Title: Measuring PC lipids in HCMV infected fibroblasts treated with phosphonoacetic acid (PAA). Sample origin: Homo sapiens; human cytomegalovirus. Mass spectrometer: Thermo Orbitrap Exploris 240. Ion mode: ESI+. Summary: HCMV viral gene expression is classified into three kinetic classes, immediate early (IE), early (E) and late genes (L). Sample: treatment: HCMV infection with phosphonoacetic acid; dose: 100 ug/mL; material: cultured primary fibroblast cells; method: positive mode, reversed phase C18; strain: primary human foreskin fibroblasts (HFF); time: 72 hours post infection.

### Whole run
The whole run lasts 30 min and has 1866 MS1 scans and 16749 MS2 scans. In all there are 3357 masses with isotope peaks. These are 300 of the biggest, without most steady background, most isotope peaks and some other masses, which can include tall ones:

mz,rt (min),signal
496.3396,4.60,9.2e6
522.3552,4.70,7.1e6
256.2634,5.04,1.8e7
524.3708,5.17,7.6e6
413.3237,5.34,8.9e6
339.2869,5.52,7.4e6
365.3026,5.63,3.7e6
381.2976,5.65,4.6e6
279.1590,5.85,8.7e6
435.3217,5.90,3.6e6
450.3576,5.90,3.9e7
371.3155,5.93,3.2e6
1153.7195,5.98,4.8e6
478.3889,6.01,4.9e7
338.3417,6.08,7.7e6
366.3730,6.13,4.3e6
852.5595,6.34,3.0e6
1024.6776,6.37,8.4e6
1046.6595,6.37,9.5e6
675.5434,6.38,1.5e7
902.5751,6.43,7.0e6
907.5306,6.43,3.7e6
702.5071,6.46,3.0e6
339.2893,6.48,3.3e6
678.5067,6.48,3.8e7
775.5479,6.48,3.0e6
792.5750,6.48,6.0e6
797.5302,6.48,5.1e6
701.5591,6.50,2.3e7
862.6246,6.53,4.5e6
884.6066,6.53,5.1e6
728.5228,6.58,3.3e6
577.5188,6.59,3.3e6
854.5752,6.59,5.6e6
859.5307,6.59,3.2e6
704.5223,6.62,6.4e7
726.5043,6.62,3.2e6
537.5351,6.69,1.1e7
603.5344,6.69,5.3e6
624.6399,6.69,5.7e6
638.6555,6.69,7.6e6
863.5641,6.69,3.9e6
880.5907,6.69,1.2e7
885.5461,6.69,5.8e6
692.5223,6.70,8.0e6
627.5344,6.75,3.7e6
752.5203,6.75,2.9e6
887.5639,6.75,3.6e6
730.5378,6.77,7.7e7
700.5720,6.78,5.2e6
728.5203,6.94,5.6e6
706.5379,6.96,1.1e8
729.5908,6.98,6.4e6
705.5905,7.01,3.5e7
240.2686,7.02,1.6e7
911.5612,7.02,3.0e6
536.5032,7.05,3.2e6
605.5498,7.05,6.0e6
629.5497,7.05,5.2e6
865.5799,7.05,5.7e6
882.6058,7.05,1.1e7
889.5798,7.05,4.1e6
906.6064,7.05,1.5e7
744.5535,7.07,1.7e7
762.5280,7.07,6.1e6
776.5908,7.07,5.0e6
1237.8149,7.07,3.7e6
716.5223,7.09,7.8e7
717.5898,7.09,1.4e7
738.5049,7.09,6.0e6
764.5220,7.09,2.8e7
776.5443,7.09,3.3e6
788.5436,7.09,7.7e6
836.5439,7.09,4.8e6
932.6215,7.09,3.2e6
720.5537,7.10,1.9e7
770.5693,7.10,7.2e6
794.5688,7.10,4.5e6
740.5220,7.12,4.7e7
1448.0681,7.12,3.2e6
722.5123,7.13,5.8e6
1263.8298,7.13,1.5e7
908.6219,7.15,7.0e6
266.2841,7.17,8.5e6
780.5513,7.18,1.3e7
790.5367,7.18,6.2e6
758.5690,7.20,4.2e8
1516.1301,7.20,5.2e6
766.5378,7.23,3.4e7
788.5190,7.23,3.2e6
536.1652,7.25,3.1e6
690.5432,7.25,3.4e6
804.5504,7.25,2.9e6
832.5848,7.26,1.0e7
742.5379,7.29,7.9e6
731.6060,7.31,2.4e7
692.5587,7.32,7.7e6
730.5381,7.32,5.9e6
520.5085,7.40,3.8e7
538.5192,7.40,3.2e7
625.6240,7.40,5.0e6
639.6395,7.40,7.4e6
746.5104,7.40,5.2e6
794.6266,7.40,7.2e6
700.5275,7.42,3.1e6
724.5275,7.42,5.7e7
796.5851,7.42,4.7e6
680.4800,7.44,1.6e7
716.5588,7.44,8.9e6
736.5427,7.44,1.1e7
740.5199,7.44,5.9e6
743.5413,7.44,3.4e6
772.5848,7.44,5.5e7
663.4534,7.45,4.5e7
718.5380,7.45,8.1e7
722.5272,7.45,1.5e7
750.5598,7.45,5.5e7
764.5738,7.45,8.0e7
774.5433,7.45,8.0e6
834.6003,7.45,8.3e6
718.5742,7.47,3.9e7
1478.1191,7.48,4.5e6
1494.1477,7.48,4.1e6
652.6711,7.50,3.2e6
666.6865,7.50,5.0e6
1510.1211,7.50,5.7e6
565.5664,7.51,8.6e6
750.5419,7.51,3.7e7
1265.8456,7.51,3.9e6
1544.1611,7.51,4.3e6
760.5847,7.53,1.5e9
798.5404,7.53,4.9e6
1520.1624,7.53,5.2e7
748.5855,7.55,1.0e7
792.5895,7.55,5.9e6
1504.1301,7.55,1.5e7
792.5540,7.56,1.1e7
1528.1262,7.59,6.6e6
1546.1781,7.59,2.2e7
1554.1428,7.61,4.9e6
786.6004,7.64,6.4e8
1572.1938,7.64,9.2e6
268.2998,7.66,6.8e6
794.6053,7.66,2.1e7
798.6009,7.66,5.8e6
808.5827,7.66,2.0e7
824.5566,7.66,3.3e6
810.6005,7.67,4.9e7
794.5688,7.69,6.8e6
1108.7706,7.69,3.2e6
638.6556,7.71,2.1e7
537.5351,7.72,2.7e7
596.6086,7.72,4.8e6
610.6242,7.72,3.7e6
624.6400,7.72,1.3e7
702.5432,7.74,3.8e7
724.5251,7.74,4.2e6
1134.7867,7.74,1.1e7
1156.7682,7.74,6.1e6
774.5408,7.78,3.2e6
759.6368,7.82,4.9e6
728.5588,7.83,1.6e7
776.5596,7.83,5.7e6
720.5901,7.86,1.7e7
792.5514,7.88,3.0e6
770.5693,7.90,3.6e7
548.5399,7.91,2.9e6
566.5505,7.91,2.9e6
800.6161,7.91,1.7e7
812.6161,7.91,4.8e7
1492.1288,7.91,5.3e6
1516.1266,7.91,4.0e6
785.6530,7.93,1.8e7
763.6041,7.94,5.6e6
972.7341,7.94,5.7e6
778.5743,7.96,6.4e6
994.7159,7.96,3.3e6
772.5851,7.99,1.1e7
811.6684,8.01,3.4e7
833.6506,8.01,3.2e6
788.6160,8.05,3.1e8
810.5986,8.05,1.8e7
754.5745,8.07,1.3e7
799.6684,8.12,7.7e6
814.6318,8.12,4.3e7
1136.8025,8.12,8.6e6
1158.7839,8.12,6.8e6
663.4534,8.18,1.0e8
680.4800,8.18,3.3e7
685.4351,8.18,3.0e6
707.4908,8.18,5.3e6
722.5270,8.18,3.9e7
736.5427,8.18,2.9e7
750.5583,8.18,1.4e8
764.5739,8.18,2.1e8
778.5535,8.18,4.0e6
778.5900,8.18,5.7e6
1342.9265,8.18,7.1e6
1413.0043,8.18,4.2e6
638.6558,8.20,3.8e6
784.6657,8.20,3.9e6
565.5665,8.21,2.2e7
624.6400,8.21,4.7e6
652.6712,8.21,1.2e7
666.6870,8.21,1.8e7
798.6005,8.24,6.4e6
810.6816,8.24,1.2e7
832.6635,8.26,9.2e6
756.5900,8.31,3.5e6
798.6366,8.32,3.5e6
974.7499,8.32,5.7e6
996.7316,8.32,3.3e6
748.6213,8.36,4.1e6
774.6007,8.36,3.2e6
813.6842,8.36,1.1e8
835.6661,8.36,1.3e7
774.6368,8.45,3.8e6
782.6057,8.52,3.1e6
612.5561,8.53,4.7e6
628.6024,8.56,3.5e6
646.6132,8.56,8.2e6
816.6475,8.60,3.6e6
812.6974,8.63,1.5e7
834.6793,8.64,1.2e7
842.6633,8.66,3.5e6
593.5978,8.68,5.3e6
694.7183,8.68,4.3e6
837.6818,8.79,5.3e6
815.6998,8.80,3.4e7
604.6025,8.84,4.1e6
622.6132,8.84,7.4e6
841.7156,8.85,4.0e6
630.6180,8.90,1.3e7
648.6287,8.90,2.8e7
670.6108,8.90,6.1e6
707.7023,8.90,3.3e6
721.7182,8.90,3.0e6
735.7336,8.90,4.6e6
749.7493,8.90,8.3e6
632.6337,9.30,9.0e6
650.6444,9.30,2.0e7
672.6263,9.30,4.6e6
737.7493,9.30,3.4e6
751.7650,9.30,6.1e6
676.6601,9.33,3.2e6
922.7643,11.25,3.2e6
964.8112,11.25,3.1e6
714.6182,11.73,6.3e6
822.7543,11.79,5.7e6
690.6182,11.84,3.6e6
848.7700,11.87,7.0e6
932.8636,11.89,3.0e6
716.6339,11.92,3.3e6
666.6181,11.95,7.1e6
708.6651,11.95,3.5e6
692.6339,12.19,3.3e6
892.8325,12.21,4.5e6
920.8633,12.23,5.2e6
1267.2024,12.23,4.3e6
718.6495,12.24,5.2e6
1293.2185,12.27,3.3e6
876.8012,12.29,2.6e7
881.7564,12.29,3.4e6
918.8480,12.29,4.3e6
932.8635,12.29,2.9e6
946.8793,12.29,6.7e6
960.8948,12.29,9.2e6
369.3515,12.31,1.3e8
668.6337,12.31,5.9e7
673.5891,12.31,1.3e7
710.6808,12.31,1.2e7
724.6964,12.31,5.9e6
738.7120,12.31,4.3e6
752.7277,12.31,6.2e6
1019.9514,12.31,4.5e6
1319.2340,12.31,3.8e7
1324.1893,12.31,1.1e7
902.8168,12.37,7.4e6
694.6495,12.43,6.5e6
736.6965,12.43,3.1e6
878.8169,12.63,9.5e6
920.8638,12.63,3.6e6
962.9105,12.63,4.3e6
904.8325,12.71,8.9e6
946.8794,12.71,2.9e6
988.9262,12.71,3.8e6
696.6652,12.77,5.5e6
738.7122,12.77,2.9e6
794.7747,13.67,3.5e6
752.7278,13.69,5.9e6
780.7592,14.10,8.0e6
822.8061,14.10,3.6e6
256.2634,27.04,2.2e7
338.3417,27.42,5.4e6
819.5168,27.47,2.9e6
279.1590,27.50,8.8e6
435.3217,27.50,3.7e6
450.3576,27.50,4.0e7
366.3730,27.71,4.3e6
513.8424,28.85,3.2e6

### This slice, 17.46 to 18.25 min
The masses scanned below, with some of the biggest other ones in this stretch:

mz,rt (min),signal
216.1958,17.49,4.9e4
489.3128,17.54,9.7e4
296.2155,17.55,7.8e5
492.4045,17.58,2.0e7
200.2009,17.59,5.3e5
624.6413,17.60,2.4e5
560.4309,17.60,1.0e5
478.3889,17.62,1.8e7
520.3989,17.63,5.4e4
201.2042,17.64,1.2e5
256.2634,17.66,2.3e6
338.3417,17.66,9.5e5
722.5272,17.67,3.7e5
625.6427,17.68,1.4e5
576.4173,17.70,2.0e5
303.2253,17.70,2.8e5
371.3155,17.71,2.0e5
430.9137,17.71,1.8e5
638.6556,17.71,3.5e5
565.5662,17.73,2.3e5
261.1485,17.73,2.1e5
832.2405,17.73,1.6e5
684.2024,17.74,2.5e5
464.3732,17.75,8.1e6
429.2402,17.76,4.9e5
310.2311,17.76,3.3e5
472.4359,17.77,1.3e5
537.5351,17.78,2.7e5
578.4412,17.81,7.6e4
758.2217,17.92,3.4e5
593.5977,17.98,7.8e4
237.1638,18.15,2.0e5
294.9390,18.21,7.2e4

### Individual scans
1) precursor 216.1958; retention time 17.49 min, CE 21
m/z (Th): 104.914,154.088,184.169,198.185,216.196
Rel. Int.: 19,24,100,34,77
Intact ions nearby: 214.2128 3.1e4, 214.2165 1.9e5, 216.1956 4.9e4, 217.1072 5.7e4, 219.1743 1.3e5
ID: Likely formula C12H25NO2 ([M+H]+, ion C12H26NO2+). (p = 0.78).
Annotated peaks:
  216.196: precursor
  198.185: C12H24NO+
  184.169: C11H22NO+

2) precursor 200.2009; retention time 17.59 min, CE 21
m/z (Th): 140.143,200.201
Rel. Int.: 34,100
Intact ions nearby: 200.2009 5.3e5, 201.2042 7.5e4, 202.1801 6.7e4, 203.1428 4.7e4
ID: Likely formula C12H25NO ([M+H]+, ion C12H26NO+). (p = 0.88).
Annotated peaks:
  200.201: precursor
  140.143: C9H18N+

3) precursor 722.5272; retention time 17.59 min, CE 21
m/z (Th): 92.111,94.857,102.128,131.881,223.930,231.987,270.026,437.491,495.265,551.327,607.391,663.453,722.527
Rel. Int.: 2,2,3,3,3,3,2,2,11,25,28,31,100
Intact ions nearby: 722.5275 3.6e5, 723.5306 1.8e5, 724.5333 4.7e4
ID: Precursor loses C3H9N to 663.453. No confident formula. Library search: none.

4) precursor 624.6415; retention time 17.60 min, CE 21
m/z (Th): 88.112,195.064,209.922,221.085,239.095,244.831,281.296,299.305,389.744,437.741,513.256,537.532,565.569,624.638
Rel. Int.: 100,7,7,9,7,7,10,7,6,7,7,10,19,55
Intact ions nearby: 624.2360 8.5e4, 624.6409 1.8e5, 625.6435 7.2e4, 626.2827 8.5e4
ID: Precursor loses C3H9N to 565.569. No confident formula. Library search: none.

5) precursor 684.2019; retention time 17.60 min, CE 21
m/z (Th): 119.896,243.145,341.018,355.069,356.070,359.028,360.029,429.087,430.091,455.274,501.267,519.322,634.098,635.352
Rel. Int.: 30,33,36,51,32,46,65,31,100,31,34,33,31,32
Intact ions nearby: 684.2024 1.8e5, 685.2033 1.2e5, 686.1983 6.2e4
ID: Reads as siloxane background ion. This scan alone may not settle the call. (p = 0.93)

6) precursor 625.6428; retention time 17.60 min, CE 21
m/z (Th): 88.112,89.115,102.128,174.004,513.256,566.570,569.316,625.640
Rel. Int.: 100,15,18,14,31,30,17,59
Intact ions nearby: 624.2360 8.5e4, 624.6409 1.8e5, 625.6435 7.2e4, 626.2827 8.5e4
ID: Precursor loses C3H9N to 566.570. No confident formula. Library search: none. The spectrum may be mixed.

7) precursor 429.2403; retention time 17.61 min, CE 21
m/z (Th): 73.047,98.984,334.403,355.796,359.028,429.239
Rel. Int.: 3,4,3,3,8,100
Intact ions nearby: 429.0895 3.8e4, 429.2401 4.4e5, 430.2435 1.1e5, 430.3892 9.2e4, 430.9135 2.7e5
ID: Reads as siloxane background ion. This scan alone may not settle the call. (p = 0.93)

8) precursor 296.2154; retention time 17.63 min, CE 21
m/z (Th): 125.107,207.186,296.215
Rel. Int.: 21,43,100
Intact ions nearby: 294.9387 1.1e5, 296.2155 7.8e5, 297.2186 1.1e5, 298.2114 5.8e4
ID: Formula candidates: C16H30N3S+ 0.88. The first would be C16H29N3S as [M+H]+. Under C16H30N3S+: peaks explained: 207.186 C13H23N2+, 125.107 C7H13N2+. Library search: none.

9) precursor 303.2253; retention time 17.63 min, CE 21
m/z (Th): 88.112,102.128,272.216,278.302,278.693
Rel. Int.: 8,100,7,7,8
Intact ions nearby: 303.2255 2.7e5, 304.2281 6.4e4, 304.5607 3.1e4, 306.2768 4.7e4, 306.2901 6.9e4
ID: No confident formula. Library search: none.

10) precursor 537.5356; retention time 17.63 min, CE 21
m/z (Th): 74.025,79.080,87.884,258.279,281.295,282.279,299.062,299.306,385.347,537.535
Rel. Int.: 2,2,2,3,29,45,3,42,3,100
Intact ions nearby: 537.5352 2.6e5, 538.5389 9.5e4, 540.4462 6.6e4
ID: Likely N-[2-(hexadecanoylamino)ethyl]hexadecanamide, CCCCCCCCCCCCCCCC(=O)NCCNC(=O)CCCCCCCCCCCCCCC or a close isomer (C34H68N2O2, [M+H]+). (p = 0.72). Likely class: Fatty Acyls.
Annotated peaks:
  537.535: precursor
  299.306: C18H39N2O+
  282.279: C18H36NO+
  281.295: C18H37N2+
  258.279: C16H36NO+

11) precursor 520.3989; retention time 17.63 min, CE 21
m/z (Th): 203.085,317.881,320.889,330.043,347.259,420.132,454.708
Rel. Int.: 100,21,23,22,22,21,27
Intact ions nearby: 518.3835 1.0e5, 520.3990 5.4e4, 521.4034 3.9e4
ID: Formula candidates: C31H54NO5+ 0.44. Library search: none.

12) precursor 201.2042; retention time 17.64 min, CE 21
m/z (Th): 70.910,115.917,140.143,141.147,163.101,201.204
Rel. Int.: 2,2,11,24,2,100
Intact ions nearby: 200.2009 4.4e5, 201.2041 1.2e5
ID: Composition C12H26NO+; not identified further. The selected precursor is its M+1 isotope peak.

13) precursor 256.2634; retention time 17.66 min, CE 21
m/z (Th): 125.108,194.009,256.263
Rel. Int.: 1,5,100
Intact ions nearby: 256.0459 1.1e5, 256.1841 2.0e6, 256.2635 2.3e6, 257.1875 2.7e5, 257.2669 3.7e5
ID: Composition C16H34NO+; not identified further. May be an in-source fragment.

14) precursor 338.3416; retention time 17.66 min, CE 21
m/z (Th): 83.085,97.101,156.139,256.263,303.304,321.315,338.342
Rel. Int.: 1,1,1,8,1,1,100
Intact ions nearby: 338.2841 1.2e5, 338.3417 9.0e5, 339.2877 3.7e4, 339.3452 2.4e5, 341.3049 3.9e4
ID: Likely formula C22H43NO ([M+H]+, ion C22H44NO+). (p = 0.75).
Annotated peaks:
  338.342: precursor
  321.315: C22H41O+
  303.304: C22H39+
  256.263: C16H34NO+
  156.139: C9H18NO+
  97.101: C7H13+
  83.085: C6H11+
Structure candidates for C22H43NO [M+H]+, most likely first:
  N-cyclohexylhexadecanamide, CCCCCCCCCCCCCCCC(=O)NC1CCCCC1: 0.11
  none of these: 0.89

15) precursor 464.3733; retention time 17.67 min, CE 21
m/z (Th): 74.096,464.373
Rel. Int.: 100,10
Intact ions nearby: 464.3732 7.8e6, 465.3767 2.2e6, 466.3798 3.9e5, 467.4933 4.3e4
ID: Best ion formula, uncertain: C28H50NO4+. (p = 0.71).
Annotated peaks:
  464.373: precursor
  74.096: C4H12N+

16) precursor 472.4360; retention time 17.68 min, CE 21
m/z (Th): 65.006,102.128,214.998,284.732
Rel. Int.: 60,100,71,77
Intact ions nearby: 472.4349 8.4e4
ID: Best ion formula, uncertain: C28H58NO4+. This scan alone may not settle the call. Some main peaks are unassigned, so the spectrum may be mixed.

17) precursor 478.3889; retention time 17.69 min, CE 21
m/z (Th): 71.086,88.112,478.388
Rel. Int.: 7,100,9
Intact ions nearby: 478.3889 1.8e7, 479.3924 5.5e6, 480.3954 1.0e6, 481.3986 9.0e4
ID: Best ion formula, uncertain: C29H52NO4+. (p = 0.87).
Annotated peaks:
  478.388: precursor
  88.112: C5H14N+
  71.086: C5H11+

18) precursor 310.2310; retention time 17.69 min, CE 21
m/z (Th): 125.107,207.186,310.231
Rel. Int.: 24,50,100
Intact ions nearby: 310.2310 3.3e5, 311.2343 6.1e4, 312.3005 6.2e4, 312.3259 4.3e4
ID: [M+H]+ of C17H31N3S; best candidate, uncertain: N,N'-dicyclohexylthiomorpholine-4-carboximidamide, C1CCC(N=C(NC2CCCCC2)N2CCSCC2)CC1. (p = 0.57).
Annotated peaks:
  310.231: precursor
  207.186: C13H23N2+
  125.107: C7H13N2+
Structure candidates for C17H31N3S [M+H]+, most likely first:
  N,N'-dicyclohexylthiomorpholine-4-carboximidamide, C1CCC(N=C(NC2CCCCC2)N2CCSCC2)CC1: 0.57
  none of these: 0.43

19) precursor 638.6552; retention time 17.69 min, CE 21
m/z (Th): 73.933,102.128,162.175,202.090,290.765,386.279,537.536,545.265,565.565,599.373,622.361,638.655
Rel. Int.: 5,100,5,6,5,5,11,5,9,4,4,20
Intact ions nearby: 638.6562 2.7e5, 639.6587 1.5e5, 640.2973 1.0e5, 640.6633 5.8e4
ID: Formula candidates: C40H84N3O2+ 0.18. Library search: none.

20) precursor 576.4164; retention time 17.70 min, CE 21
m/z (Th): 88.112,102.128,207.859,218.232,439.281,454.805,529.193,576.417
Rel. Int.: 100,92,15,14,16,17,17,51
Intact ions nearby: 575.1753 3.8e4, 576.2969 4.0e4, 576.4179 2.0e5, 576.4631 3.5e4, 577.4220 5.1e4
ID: No confident formula. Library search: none.

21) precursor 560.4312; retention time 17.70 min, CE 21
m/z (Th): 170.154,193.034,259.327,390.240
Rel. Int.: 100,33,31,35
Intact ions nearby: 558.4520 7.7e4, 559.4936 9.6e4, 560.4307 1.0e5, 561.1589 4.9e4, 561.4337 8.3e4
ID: Best ion formula, uncertain: C34H58NO5+. This scan alone may not settle the call. (p = 0.77).
Annotated peaks:
  390.240: C23H34O5+•
  170.154: C10H20NO+

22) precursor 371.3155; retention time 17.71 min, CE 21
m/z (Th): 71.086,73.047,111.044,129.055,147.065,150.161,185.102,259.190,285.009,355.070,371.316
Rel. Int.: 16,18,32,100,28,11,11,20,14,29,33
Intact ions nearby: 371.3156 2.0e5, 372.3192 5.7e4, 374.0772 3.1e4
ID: Likely Di(2-ethylhexyl) adipate, CCCCC(CC)COC(=O)CCCCC(=O)OCC(CC)CCCC (C22H42O4, [M+H]+). (p = 0.89).
Annotated peaks:
  371.316: precursor
  259.190: C14H27O4+ from *OC(=O)CCCCC(=O)OCC(CC)CCCC
  147.065: C6H11O4+
  129.055: C6H9O3+
  111.044: C6H7O2+
  71.086: C5H11+
Structure candidates for C22H42O4 [M+H]+, most likely first:
  Di(2-ethylhexyl) adipate, CCCCC(CC)COC(=O)CCCCC(=O)OCC(CC)CCCC: 0.89
  Dioctyl adipate, CCCCCCCCOC(=O)CCCCC(=O)OCCCCCCCC: 0.03
  none of these: 0.08

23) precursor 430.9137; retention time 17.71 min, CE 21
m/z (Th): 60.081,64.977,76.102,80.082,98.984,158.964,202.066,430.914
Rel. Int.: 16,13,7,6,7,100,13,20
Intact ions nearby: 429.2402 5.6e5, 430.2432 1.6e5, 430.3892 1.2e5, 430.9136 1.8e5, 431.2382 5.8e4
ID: Reads as salt cluster ion. This scan alone may not settle the call. (p = 0.78) The spectrum may be mixed.

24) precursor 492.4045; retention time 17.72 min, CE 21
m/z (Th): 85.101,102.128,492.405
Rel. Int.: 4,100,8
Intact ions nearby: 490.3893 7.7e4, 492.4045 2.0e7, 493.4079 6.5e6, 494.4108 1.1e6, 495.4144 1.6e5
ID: [M+H]+ of C30H53NO4; best candidate, uncertain: CCCCCCNC(=O)CCC(C)C1CCC2C3C(O)CC4CC(O)CCC4(C)C3CC(O)C12C. (p = 0.51).
Annotated peaks:
  492.405: precursor
  102.128: C6H16N+
  85.101: C6H13+
Structure candidates for C30H53NO4 [M+H]+, most likely first:
  CCCCCCNC(=O)CCC(C)C1CCC2C3C(O)CC4CC(O)CCC4(C)C3CC(O)C12C: 0.51
  CCCCCCNC(=O)CCC(C)C1CCC2C3C(O)C(O)C4CC(O)CCC4(C)C3CCC12C (in silico): 0.04
  none of these: 0.45

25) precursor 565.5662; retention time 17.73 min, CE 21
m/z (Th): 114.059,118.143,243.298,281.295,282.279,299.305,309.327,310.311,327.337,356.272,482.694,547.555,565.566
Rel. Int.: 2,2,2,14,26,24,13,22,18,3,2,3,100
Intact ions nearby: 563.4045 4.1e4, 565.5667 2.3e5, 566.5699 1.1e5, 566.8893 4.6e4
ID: Likely N-[2-(hexadecanoylamino)ethyl]octadecanamide, CCCCCCCCCCCCCCCCCC(=O)NCCNC(=O)CCCCCCCCCCCCCCC or a close isomer (C36H72N2O2, [M+H]+). (p = 0.72).
Annotated peaks:
  565.566: precursor
  547.555: C36H71N2O+
  327.337: C20H43N2O+
  310.311: C20H40NO+
  309.327: C20H41N2+
  299.305: C18H39N2O+
  282.279: C18H36NO+
  281.295: C18H37N2+

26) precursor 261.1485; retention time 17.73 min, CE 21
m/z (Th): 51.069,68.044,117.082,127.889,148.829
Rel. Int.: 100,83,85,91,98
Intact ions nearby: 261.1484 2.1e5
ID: Composition C16H21O3+; not identified further. Another ion of the same compound would help confirm this.

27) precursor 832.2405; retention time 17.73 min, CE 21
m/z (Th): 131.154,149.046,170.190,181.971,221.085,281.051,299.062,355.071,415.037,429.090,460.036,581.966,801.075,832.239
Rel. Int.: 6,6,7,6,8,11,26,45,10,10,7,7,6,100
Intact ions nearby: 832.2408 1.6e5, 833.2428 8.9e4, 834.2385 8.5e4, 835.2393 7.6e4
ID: No confident formula. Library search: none.

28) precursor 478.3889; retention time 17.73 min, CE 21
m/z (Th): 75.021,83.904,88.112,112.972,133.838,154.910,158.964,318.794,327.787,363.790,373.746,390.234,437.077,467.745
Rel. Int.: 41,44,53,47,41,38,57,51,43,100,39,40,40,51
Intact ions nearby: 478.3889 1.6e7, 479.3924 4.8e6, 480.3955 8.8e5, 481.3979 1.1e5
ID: Best ion formula, uncertain: C29H52NO4+. This scan alone may not settle the call. Some main peaks are unassigned, so the spectrum may be mixed.

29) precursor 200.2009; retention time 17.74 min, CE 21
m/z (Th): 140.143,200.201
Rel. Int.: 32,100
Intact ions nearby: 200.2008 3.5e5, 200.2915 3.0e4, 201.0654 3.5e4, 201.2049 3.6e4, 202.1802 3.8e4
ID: Likely formula C12H25NO ([M+H]+, ion C12H26NO+). (p = 0.88).
Annotated peaks:
  200.201: precursor
  140.143: C9H18N+

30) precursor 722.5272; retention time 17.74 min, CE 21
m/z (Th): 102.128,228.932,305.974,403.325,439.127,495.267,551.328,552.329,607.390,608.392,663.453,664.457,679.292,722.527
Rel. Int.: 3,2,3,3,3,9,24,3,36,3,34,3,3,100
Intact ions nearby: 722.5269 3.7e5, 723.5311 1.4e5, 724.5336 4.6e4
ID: Precursor loses C3H9N to 663.453. No confident formula. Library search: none.

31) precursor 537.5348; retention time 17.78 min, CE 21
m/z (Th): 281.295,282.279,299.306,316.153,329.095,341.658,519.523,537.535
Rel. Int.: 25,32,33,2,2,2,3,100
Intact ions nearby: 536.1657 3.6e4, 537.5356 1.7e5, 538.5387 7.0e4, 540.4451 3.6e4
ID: Likely formula C34H68N2O2 ([M+H]+, ion C34H69N2O2+). (p = 0.97). Likely class: Fatty Acyls.
Annotated peaks:
  537.535: precursor
  299.306: C18H39N2O+
  282.279: C18H36NO+
  281.295: C18H37N2+
Structure candidates for C34H68N2O2 [M+H]+, most likely first:
  N-[2-(hexadecanoylamino)ethyl]hexadecanamide, CCCCCCCCCCCCCCCC(=O)NCCNC(=O)CCCCCCCCCCCCCCC: 0.57
  none of these: 0.43

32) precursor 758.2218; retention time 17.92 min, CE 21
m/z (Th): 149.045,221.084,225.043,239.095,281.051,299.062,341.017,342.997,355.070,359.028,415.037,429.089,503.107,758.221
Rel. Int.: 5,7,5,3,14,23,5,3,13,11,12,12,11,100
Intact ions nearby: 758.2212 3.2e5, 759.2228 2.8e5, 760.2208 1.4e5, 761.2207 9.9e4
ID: No confident formula. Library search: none.

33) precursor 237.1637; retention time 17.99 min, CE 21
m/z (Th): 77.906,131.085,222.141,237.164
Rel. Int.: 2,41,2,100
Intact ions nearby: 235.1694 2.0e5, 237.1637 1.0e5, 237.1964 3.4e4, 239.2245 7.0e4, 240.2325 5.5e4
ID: Best ion formula, uncertain: C18H21+. (p = 0.88).
Annotated peaks:
  237.164: precursor
  131.085: C10H11+

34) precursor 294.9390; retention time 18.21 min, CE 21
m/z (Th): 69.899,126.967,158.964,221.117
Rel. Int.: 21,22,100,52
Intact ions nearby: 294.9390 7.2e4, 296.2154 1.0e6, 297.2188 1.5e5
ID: Reads as salt cluster ion. (p = 0.65)

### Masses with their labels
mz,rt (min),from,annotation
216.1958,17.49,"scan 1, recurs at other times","probably C12H25NO2 [M+H]+ (perhaps background, or a peak's tail)"
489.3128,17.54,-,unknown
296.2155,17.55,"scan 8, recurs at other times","unknown (perhaps background, or a peak's tail)"
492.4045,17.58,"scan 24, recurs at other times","tentatively CCCCCCNC(=O)CCC(C)C1CCC2C3C(O)CC4CC(O)CCC4(C)C3CC(O)C12C, C30H53NO4 [M+H]+ (perhaps background, or a peak's tail)"
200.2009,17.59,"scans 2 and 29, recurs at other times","probably C12H25NO [M+H]+ (perhaps background, or a peak's tail)"
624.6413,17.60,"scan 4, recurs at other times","unknown (perhaps background, or a peak's tail)"
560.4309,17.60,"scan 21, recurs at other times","tentatively C34H58NO5+ (perhaps background, or a peak's tail)"
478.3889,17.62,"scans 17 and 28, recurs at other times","tentatively C29H52NO4+ (perhaps background, or a peak's tail)"
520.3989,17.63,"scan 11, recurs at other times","unknown (perhaps background, or a peak's tail)"
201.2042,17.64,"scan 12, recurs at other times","perhaps an isotope peak of C12H26NO+ (perhaps background, or a peak's tail)"
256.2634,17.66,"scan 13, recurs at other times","probably C16H34NO+ (perhaps background, or a peak's tail)"
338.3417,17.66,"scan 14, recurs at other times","probably C22H43NO [M+H]+ (perhaps background, or a peak's tail)"
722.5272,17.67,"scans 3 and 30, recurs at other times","unknown (perhaps background, or a peak's tail)"
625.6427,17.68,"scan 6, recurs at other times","unknown (perhaps background, or a peak's tail)"
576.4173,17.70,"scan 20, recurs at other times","unknown (perhaps background, or a peak's tail)"
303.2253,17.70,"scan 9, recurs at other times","unknown (perhaps background, or a peak's tail)"
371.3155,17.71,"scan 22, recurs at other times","likely Di(2-ethylhexyl) adipate, C22H42O4 [M+H]+, usually a lab contaminant (perhaps background, or a peak's tail)"
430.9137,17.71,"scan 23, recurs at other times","probably a salt cluster ion (perhaps background, or a peak's tail)"
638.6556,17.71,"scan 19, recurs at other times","unknown (perhaps background, or a peak's tail)"
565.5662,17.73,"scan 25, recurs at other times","likely N-[2-(hexadecanoylamino)ethyl]octadecanamide or an isomer, C36H72N2O2 [M+H]+, usually a lab contaminant (perhaps background, or a peak's tail)"
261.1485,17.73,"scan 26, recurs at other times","probably C16H21O3+ (perhaps background, or a peak's tail)"
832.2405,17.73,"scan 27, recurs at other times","unknown (perhaps background, or a peak's tail)"
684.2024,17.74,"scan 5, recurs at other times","probably a siloxane background ion (perhaps background, or a peak's tail)"
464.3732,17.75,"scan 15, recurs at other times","tentatively C28H50NO4+ (perhaps background, or a peak's tail)"
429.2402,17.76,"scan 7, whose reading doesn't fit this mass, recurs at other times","unknown (perhaps background, or a peak's tail)"
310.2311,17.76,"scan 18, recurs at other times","tentatively N,N'-dicyclohexylthiomorpholine-4-carboximidamide, C17H31N3S [M+H]+ (perhaps background, or a peak's tail)"
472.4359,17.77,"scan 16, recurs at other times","tentatively C28H58NO4+ (the spectrum may be mixed) (perhaps background, or a peak's tail)"
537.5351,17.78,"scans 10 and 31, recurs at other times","likely N-[2-(hexadecanoylamino)ethyl]hexadecanamide or an isomer, C34H68N2O2 [M+H]+, usually a lab contaminant (perhaps background, or a peak's tail)"
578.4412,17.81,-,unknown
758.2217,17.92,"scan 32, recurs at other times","unknown (perhaps background, or a peak's tail)"
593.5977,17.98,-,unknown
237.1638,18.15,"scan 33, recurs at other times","tentatively C18H21+ (perhaps background, or a peak's tail)"
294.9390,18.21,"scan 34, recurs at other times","probably a salt cluster ion (perhaps background, or a peak's tail)"